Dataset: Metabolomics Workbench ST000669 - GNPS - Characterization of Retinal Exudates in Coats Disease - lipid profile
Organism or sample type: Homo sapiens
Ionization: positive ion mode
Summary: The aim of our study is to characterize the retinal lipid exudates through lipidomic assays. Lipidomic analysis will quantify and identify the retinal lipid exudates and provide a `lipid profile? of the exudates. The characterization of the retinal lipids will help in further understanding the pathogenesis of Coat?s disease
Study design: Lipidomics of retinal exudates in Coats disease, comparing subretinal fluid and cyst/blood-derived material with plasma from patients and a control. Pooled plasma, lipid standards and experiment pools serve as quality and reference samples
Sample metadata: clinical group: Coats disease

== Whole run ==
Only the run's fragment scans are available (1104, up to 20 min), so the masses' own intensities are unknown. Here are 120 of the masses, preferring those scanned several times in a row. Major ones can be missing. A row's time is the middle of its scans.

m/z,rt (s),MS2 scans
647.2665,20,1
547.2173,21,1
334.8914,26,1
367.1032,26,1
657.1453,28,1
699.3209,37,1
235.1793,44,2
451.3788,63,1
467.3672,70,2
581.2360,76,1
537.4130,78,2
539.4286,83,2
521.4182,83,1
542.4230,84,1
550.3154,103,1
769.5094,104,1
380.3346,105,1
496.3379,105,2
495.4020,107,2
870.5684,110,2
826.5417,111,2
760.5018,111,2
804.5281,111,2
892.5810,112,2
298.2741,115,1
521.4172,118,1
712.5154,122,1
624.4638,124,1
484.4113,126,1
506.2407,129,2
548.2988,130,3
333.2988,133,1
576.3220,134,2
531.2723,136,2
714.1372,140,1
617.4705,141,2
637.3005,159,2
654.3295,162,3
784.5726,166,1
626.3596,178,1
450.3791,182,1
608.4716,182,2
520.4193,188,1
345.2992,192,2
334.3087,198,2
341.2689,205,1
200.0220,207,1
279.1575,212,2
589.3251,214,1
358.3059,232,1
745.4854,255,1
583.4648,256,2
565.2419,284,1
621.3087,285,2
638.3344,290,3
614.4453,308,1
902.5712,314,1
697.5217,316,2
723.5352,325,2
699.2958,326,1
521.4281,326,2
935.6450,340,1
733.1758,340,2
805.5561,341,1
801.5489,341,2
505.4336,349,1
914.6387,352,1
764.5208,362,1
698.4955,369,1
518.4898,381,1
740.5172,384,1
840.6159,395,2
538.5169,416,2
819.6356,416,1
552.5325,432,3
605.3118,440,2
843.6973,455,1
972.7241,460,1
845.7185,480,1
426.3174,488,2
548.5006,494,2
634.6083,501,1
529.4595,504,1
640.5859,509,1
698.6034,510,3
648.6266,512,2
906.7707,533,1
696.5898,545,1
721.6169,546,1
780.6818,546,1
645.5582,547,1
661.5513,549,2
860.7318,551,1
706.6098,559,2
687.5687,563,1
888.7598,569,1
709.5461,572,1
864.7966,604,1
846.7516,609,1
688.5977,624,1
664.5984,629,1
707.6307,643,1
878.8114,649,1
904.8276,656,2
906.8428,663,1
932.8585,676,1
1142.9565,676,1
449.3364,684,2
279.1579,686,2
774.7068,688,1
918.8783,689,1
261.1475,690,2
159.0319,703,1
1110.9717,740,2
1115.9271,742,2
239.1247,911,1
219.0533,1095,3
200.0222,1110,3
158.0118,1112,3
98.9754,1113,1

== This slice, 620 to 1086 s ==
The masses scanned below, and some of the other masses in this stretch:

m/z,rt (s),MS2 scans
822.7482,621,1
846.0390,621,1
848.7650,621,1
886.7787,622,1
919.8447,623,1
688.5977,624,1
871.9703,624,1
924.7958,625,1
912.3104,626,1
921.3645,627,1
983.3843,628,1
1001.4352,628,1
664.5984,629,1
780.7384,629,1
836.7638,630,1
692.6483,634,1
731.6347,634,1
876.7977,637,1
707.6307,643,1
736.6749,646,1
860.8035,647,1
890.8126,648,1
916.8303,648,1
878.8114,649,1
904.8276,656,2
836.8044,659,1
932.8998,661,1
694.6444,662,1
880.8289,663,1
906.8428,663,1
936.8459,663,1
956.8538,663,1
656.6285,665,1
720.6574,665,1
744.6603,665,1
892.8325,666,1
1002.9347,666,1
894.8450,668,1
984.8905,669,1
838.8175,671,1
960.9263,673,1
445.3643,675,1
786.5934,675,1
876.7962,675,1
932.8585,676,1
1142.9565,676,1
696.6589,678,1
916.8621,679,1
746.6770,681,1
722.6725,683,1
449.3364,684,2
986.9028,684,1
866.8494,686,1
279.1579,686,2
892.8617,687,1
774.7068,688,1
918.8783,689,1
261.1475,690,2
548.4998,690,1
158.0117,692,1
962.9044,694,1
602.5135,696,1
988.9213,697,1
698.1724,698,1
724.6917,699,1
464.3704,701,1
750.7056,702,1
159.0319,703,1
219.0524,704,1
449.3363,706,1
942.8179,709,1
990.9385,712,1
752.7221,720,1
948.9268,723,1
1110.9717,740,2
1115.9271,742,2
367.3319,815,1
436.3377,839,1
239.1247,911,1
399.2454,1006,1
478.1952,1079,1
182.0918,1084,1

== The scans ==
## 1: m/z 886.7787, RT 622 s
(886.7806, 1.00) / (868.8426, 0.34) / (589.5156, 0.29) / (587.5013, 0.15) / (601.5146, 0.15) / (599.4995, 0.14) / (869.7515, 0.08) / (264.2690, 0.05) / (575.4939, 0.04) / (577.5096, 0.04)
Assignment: Composition C56H104NO6+; not identified further.
Fragment ions: 264.2690 C18H34N+ | 575.4939 C36H65NO4+• | 577.5096 C36H67NO4+• | 587.5013 C38H67O4+ | 589.5156 C38H69O4+ | 599.4995 C39H67O4+ | 886.7806 precursor

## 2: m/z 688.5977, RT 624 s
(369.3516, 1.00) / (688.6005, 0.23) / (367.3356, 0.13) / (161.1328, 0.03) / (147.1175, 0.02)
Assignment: Lipid: CE 20:5 (C47H74O2, [M+NH4]+). Double-bond position and branching are not determined.
Fragment ions: 367.3356 C27H43+ | 369.3516 C27H45+ | 688.6005 precursor

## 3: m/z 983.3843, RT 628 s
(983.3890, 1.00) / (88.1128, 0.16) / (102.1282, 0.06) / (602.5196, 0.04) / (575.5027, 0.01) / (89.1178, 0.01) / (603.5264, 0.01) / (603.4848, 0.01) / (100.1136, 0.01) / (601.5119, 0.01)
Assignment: Small ions: 102.1282 C6H16N+, 88.1128 C5H14N+.

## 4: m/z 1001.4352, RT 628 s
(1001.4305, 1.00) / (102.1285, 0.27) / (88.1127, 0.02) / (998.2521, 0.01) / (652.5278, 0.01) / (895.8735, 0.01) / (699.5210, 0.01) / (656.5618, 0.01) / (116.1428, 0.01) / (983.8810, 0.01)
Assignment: Small ions: 102.1285 C6H16N+, 88.1127 C5H14N+.

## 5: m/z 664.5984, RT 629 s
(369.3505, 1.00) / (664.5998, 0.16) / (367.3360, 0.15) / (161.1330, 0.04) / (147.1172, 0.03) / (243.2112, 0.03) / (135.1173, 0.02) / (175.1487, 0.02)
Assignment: [M+NH4]+ of CE 18:3, C45H74O2 (rule-based lipid annotation).
Fragment ions: 367.3360 C27H43+ | 369.3505 C27H45+ | 664.5998 precursor

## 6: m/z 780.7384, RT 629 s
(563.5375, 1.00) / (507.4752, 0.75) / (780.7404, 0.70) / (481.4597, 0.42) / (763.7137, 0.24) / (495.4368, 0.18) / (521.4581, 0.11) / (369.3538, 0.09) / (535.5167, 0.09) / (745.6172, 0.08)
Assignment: C49H98NO5+; most likely C49H94O5 as [M+NH4]+. No structure assigned.
Fragment ions: 369.3538 C27H45+ | 481.4597 C31H61O3+ | 507.4752 C33H63O3+ | 563.5375 C37H71O3+ | 763.7137 C49H95O5+ | 780.7404 precursor

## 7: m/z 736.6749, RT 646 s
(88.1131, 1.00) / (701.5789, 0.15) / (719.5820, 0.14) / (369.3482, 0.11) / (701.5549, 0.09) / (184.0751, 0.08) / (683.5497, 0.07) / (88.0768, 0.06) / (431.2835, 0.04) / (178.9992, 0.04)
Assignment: Small ions: 88.1131 C5H14N+, 88.0768 C4H10NO+.

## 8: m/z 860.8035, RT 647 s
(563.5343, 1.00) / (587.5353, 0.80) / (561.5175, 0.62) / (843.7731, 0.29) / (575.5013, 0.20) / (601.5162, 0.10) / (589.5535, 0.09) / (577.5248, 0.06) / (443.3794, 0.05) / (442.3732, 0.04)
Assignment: Tentative composition C55H106NO5+. Another ion of the same compound would help confirm this.

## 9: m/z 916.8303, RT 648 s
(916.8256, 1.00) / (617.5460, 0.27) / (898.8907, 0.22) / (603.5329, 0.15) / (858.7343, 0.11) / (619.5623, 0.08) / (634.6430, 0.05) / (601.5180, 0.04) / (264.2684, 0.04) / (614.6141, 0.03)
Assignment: Level 3: TG 55:3 | C58H106O6 | [M+NH4]+.
Fragment ions: 264.2684 C18H34N+ | 601.5180 C39H69O4+ | 603.5329 C39H71O4+ | 617.5460 C40H73O4+ | 619.5623 C40H75O4+ | 634.6430 C46H82+• | 916.8256 precursor

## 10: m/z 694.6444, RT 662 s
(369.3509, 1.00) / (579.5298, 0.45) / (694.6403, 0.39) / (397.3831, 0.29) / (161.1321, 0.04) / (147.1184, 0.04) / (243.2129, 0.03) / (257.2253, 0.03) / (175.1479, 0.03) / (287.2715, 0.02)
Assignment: cholesteryl ester; CE 20:2; C47H80O2; [M+NH4]+. The chain is known only by its carbons and double bonds.
Fragment ions: 369.3509 C27H45+ | 397.3831 C29H49+

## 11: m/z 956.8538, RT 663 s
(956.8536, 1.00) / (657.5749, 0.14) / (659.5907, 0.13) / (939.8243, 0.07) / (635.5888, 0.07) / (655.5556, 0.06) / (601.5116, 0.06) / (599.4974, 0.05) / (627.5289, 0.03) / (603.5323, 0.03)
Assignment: Level 4: C61H114NO6+.
Fragment ions: 603.5323 C39H71O4+ | 655.5556 C42H73NO4+• | 956.8536 precursor

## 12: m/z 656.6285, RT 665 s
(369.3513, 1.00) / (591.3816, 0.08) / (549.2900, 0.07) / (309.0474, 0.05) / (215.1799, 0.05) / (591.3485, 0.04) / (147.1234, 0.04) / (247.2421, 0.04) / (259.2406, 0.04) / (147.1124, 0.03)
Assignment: cholesteryl ester; CE 17:0; C44H78O2; [M+NH4]+. Branching and the place of the chain on the backbone are not determined.
Fragment ions: 215.1799 C16H23+ | 247.2421 C18H31+ | 369.3513 C27H45+

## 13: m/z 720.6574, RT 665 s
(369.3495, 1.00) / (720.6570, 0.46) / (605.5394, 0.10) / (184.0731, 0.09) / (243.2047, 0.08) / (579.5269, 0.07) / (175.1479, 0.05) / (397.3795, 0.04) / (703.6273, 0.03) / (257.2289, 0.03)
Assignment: Level 3: CE 22:3 | C49H82O2 | [M+NH4]+.
Fragment ions: 175.1479 C13H19+ | 369.3495 C27H45+

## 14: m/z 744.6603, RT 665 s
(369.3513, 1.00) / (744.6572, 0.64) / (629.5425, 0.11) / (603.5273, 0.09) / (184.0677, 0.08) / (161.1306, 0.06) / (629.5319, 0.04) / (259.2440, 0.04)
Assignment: Level 3: CE 24:5 | C51H82O2 | [M+NH4]+.
Fragment ions: 259.2440 C19H31+ | 369.3513 C27H45+ | 629.5319 C44H69O2+ | 744.6572 precursor

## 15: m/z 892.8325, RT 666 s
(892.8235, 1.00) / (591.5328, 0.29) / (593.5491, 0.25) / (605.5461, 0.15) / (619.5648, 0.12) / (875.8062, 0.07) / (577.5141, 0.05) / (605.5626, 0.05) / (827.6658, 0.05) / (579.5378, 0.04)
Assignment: [M+NH4]+ of TG 53:1, C56H106O6 (rule-based lipid annotation).
Fragment ions: 579.5378 C37H71O4+ | 591.5328 C38H71O4+ | 593.5491 C38H73O4+ | 605.5461 C39H73O4+ | 619.5648 C40H75O4+ | 875.8062 C56H107O6+ | 892.8235 precursor

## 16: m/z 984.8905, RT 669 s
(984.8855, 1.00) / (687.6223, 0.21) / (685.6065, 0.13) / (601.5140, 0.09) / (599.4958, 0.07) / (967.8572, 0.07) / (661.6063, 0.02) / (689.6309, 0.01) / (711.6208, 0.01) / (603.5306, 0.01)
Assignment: Formula only (level 4): ion C63H118NO6+; adduct uncertain.
Fragment ions: 599.4958 C38H65NO4+• | 603.5306 C39H71O4+ | 984.8855 precursor

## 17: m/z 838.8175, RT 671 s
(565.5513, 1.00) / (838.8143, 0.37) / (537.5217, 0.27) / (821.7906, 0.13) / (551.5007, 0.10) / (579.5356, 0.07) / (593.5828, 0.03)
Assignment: C53H104O5, seen as [M+NH4]+: TG O-50:0. Sum composition; the individual chains are not resolved.
Fragment ions: 537.5217 C35H69O3+ | 593.5828 C39H77O3+ | 838.8143 precursor

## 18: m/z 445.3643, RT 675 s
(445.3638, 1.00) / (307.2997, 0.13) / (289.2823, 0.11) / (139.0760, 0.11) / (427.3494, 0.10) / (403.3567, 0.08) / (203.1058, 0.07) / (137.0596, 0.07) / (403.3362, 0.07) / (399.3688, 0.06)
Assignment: Neutral losses: C2H2O to 403.3567.

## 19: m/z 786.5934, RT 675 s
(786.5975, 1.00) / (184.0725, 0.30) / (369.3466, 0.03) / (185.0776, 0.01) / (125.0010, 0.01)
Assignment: Composition C44H85NO8P+; not identified further.
Fragment ions: 184.0725 C5H15NO4P+ | 786.5975 precursor

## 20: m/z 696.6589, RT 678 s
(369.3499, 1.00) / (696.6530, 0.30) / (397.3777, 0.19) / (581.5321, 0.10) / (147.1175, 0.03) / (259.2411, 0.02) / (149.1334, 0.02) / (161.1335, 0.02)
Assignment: [M+NH4]+ of CE 20:1, C47H82O2 (rule-based lipid annotation).
Fragment ions: 369.3499 C27H45+ | 581.5321 C40H69O2+

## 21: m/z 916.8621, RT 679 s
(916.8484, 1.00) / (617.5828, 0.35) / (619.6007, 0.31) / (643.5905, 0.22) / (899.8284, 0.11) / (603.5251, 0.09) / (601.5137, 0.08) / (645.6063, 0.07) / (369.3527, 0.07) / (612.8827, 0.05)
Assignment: Tentative composition C59H114NO5+. Likely class: Glycerolipids.
Fragment ions: 369.3527 C27H45+ | 603.5251 C38H69NO4+• | 617.5828 C41H77O3+ | 619.6007 C41H79O3+ | 643.5905 C42H77NO3+• | 645.6063 C42H79NO3+•

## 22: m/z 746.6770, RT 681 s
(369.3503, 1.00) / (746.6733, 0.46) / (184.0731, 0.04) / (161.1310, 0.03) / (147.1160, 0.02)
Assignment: Fragments are those of a cholesteryl ester. Mass fits CE 24:4, C51H84O2, as [M+NH4]+.
Fragment ions: 369.3503 C27H45+ | 746.6733 precursor

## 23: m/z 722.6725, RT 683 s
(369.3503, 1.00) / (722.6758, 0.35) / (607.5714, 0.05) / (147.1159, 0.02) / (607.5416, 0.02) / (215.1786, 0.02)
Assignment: Tentatively the lipid CE 22:2 (C49H84O2, [M+NH4]+).
Fragment ions: 369.3503 C27H45+ | 722.6758 precursor

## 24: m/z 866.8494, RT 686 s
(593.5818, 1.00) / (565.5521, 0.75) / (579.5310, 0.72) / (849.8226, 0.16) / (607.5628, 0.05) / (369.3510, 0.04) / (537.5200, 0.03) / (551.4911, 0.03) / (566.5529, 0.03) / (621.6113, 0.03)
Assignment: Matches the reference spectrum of TG O-52:0: C55H108O5, ion [M+NH4]+. Sum composition; the individual chains are not resolved.
Fragment ions: 565.5521 C37H73O3+

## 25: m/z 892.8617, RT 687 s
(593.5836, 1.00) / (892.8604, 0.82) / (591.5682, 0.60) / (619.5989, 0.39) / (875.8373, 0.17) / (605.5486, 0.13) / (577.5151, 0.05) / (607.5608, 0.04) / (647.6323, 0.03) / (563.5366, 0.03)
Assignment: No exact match. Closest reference: TG 54:1 ([M+NH4]+ 906.8484), shifted by -13.9793 (+H2 -O). So [M+NH4]+ of C57H110O5. Treat the relationship as a lead only.
Fragment ions: 619.5989 C41H79O3+ | 875.8373 C57H111O5+ | 892.8604 precursor

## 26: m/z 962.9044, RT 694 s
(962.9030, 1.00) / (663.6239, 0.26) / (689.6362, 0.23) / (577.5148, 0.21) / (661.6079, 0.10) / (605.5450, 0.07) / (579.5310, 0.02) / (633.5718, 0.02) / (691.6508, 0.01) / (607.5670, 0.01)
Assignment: Level 4: C61H120NO6+.
Fragment ions: 579.5310 C37H71O4+ | 663.6239 C43H83O4+ | 689.6362 C44H83NO4+• | 962.9030 precursor

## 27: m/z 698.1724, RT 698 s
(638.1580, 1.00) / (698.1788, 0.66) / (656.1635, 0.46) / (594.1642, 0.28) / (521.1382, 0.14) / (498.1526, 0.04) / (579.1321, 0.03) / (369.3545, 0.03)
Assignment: Neutral losses: C2H2O to 656.1635, C2H4O2 to 638.1580.

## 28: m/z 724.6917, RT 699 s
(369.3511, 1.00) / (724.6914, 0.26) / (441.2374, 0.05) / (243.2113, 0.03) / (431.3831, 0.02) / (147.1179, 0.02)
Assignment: [M+NH4]+ of CE 22:1, C49H86O2 (rule-based lipid annotation). The chain is known only by its carbons and double bonds.
Fragment ions: 369.3511 C27H45+ | 724.6914 precursor

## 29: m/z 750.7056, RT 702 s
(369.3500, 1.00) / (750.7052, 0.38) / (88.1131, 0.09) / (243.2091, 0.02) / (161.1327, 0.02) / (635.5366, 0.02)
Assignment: cholesteryl ester; CE 24:2; C51H88O2; [M+NH4]+.
Fragment ions: 88.1131 C5H14N+ | 369.3500 C27H45+ | 750.7052 precursor

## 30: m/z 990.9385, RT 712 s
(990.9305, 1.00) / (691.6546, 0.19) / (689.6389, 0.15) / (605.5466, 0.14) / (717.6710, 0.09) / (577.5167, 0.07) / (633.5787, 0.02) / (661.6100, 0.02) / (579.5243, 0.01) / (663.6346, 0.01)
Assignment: [M+NH4]+ of TG 60:1, C63H120O6 (rule-based lipid annotation).
Fragment ions: 577.5167 C37H69O4+ | 605.5466 C39H73O4+ | 633.5787 C41H77O4+ | 661.6100 C43H81O4+ | 717.6710 C47H89O4+

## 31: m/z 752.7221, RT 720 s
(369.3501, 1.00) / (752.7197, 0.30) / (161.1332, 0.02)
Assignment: Fragments are those of a cholesteryl ester. Mass fits CE 24:1, C51H90O2, as [M+NH4]+. Double-bond position and branching are not determined.
Fragment ions: 369.3501 C27H45+ | 752.7197 precursor

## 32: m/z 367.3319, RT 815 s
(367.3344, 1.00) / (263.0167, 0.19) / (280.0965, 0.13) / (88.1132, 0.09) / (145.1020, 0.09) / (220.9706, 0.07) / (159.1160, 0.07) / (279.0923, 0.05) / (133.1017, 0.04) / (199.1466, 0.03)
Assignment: Small ions: 145.1020 C11H13+, 133.1017 C10H13+, 88.1132 C5H14N+.

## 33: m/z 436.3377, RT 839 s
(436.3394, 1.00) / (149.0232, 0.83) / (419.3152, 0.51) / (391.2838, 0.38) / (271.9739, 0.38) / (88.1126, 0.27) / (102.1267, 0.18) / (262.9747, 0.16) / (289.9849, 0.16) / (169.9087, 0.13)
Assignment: Tentative composition C26H46NO4+.
Fragment ions: 88.1126 C5H14N+ | 102.1267 C6H16N+ | 149.0232 C8H5O3+ | 391.2838 C24H39O4+ | 419.3152 C26H43O4+ | 436.3394 precursor
Chance of each structure for C26H42O4 [M+NH4]+: 28% Diisononyl phthalate, CC(C)CCCCCCOC(=O)c1ccccc1C(=O)OCCCCCCC(C)C | 6% Dinonyl phthalate, CCCCCCCCCOC(=O)c1ccccc1C(=O)OCCCCCCCCC | 5% Octyl decyl phthalate, CCCCCCCCCCOC(=O)c1ccccc1C(=O)OCCCCCCCC | 3% 2-(15-methylheptadecoxycarbonyl)benzoic acid, CCC(C)CCCCCCCCCCCCCCOC(=O)c1ccccc1C(=O)O | 58% other

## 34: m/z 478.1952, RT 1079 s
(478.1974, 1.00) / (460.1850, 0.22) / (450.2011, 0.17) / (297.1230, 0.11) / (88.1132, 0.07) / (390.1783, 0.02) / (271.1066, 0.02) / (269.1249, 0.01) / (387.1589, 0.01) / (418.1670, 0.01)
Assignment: Composition C26H28N3O6+; not identified further.
Fragment ions: 88.1132 C5H14N+ | 271.1066 C15H15N2O3+ | 297.1230 C17H17N2O3+ | 387.1589 C25H23O4+ | 418.1670 C25H24NO5+ | 450.2011 C25H28N3O5+ | 460.1850 C26H26N3O5+ | 478.1974 precursor

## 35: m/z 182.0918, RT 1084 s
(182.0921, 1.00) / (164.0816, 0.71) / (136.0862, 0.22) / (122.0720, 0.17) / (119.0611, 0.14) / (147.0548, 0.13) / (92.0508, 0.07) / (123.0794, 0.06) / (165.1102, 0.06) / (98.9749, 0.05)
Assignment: C8H12N3O2+; most likely C8H11N3O2 as [M+H]+. No structure assigned.
Fragment ions: 119.0611 C7H7N2+ | 122.0720 C6H8N3+ | 136.0862 C7H10N3+ | 147.0548 C8H7N2O+ | 164.0816 C8H10N3O+ | 182.0921 precursor

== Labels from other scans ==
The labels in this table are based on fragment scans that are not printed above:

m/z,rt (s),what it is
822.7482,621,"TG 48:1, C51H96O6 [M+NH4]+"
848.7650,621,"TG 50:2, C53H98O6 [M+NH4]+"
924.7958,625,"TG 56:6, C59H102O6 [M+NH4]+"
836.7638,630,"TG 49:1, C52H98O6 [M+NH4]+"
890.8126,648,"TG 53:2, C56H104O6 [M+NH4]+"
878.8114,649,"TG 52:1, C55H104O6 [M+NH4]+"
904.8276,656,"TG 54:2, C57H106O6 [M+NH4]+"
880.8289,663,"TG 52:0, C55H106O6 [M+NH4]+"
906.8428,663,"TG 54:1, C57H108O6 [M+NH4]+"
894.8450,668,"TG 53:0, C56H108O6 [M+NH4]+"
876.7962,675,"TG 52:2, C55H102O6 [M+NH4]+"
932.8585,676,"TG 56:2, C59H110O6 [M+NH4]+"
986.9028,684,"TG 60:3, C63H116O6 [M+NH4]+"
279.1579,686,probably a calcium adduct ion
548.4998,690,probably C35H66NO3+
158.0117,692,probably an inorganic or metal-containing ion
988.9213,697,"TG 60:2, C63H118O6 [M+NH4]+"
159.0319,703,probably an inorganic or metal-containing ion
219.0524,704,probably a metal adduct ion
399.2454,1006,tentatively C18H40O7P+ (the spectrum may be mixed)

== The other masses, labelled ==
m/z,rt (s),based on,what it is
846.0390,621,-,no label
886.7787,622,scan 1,C56H104NO6+
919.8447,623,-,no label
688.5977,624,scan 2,"CE 20:5, C47H74O2 [M+NH4]+"
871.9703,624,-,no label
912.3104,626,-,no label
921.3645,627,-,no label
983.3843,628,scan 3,no label
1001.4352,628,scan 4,no label
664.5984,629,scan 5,"CE 18:3, C45H74O2 [M+NH4]+"
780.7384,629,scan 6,probably C49H94O5 [M+NH4]+
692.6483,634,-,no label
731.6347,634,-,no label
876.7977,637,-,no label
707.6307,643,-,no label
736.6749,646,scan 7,no label
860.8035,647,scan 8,tentatively C55H106NO5+
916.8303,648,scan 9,"TG 55:3, C58H106O6 [M+NH4]+"
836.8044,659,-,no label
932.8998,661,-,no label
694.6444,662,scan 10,"CE 20:2, C47H80O2 [M+NH4]+"
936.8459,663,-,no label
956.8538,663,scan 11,C61H114NO6+
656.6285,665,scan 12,"CE 17:0, C44H78O2 [M+NH4]+"
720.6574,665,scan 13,"CE 22:3, C49H82O2 [M+NH4]+"
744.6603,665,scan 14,"CE 24:5, C51H82O2 [M+NH4]+"
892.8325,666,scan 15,"TG 53:1, C56H106O6 [M+NH4]+"
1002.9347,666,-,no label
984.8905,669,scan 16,C63H118NO6+
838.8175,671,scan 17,"putatively TG O-50:0, C53H104O5 [M+NH4]+"
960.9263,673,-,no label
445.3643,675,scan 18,no label
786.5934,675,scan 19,C44H85NO8P+
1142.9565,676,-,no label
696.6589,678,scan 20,"CE 20:1, C47H82O2 [M+NH4]+"
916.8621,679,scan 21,tentatively C59H114NO5+
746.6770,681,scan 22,"CE 24:4, C51H84O2 [M+NH4]+"
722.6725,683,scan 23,"tentatively CE 22:2, C49H84O2 [M+NH4]+"
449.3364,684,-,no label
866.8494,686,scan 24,"putatively TG O-52:0, C55H108O5 [M+NH4]+"
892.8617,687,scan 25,probably C57H110O5 [M+NH4]+
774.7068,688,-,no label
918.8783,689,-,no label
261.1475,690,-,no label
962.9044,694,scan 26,C61H120NO6+
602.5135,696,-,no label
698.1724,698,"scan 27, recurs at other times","no label (perhaps background, or a peak's tail)"
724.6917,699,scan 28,"CE 22:1, C49H86O2 [M+NH4]+"
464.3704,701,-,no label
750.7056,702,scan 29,"CE 24:2, C51H88O2 [M+NH4]+"
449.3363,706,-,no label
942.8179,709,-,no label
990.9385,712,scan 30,"TG 60:1, C63H120O6 [M+NH4]+"
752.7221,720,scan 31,"CE 24:1, C51H90O2 [M+NH4]+"
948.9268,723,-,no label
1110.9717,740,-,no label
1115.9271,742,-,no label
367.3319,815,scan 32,no label
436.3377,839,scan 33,tentatively C26H46NO4+
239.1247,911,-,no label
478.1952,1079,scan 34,C26H28N3O6+
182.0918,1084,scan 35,probably C8H11N3O2 [M+H]+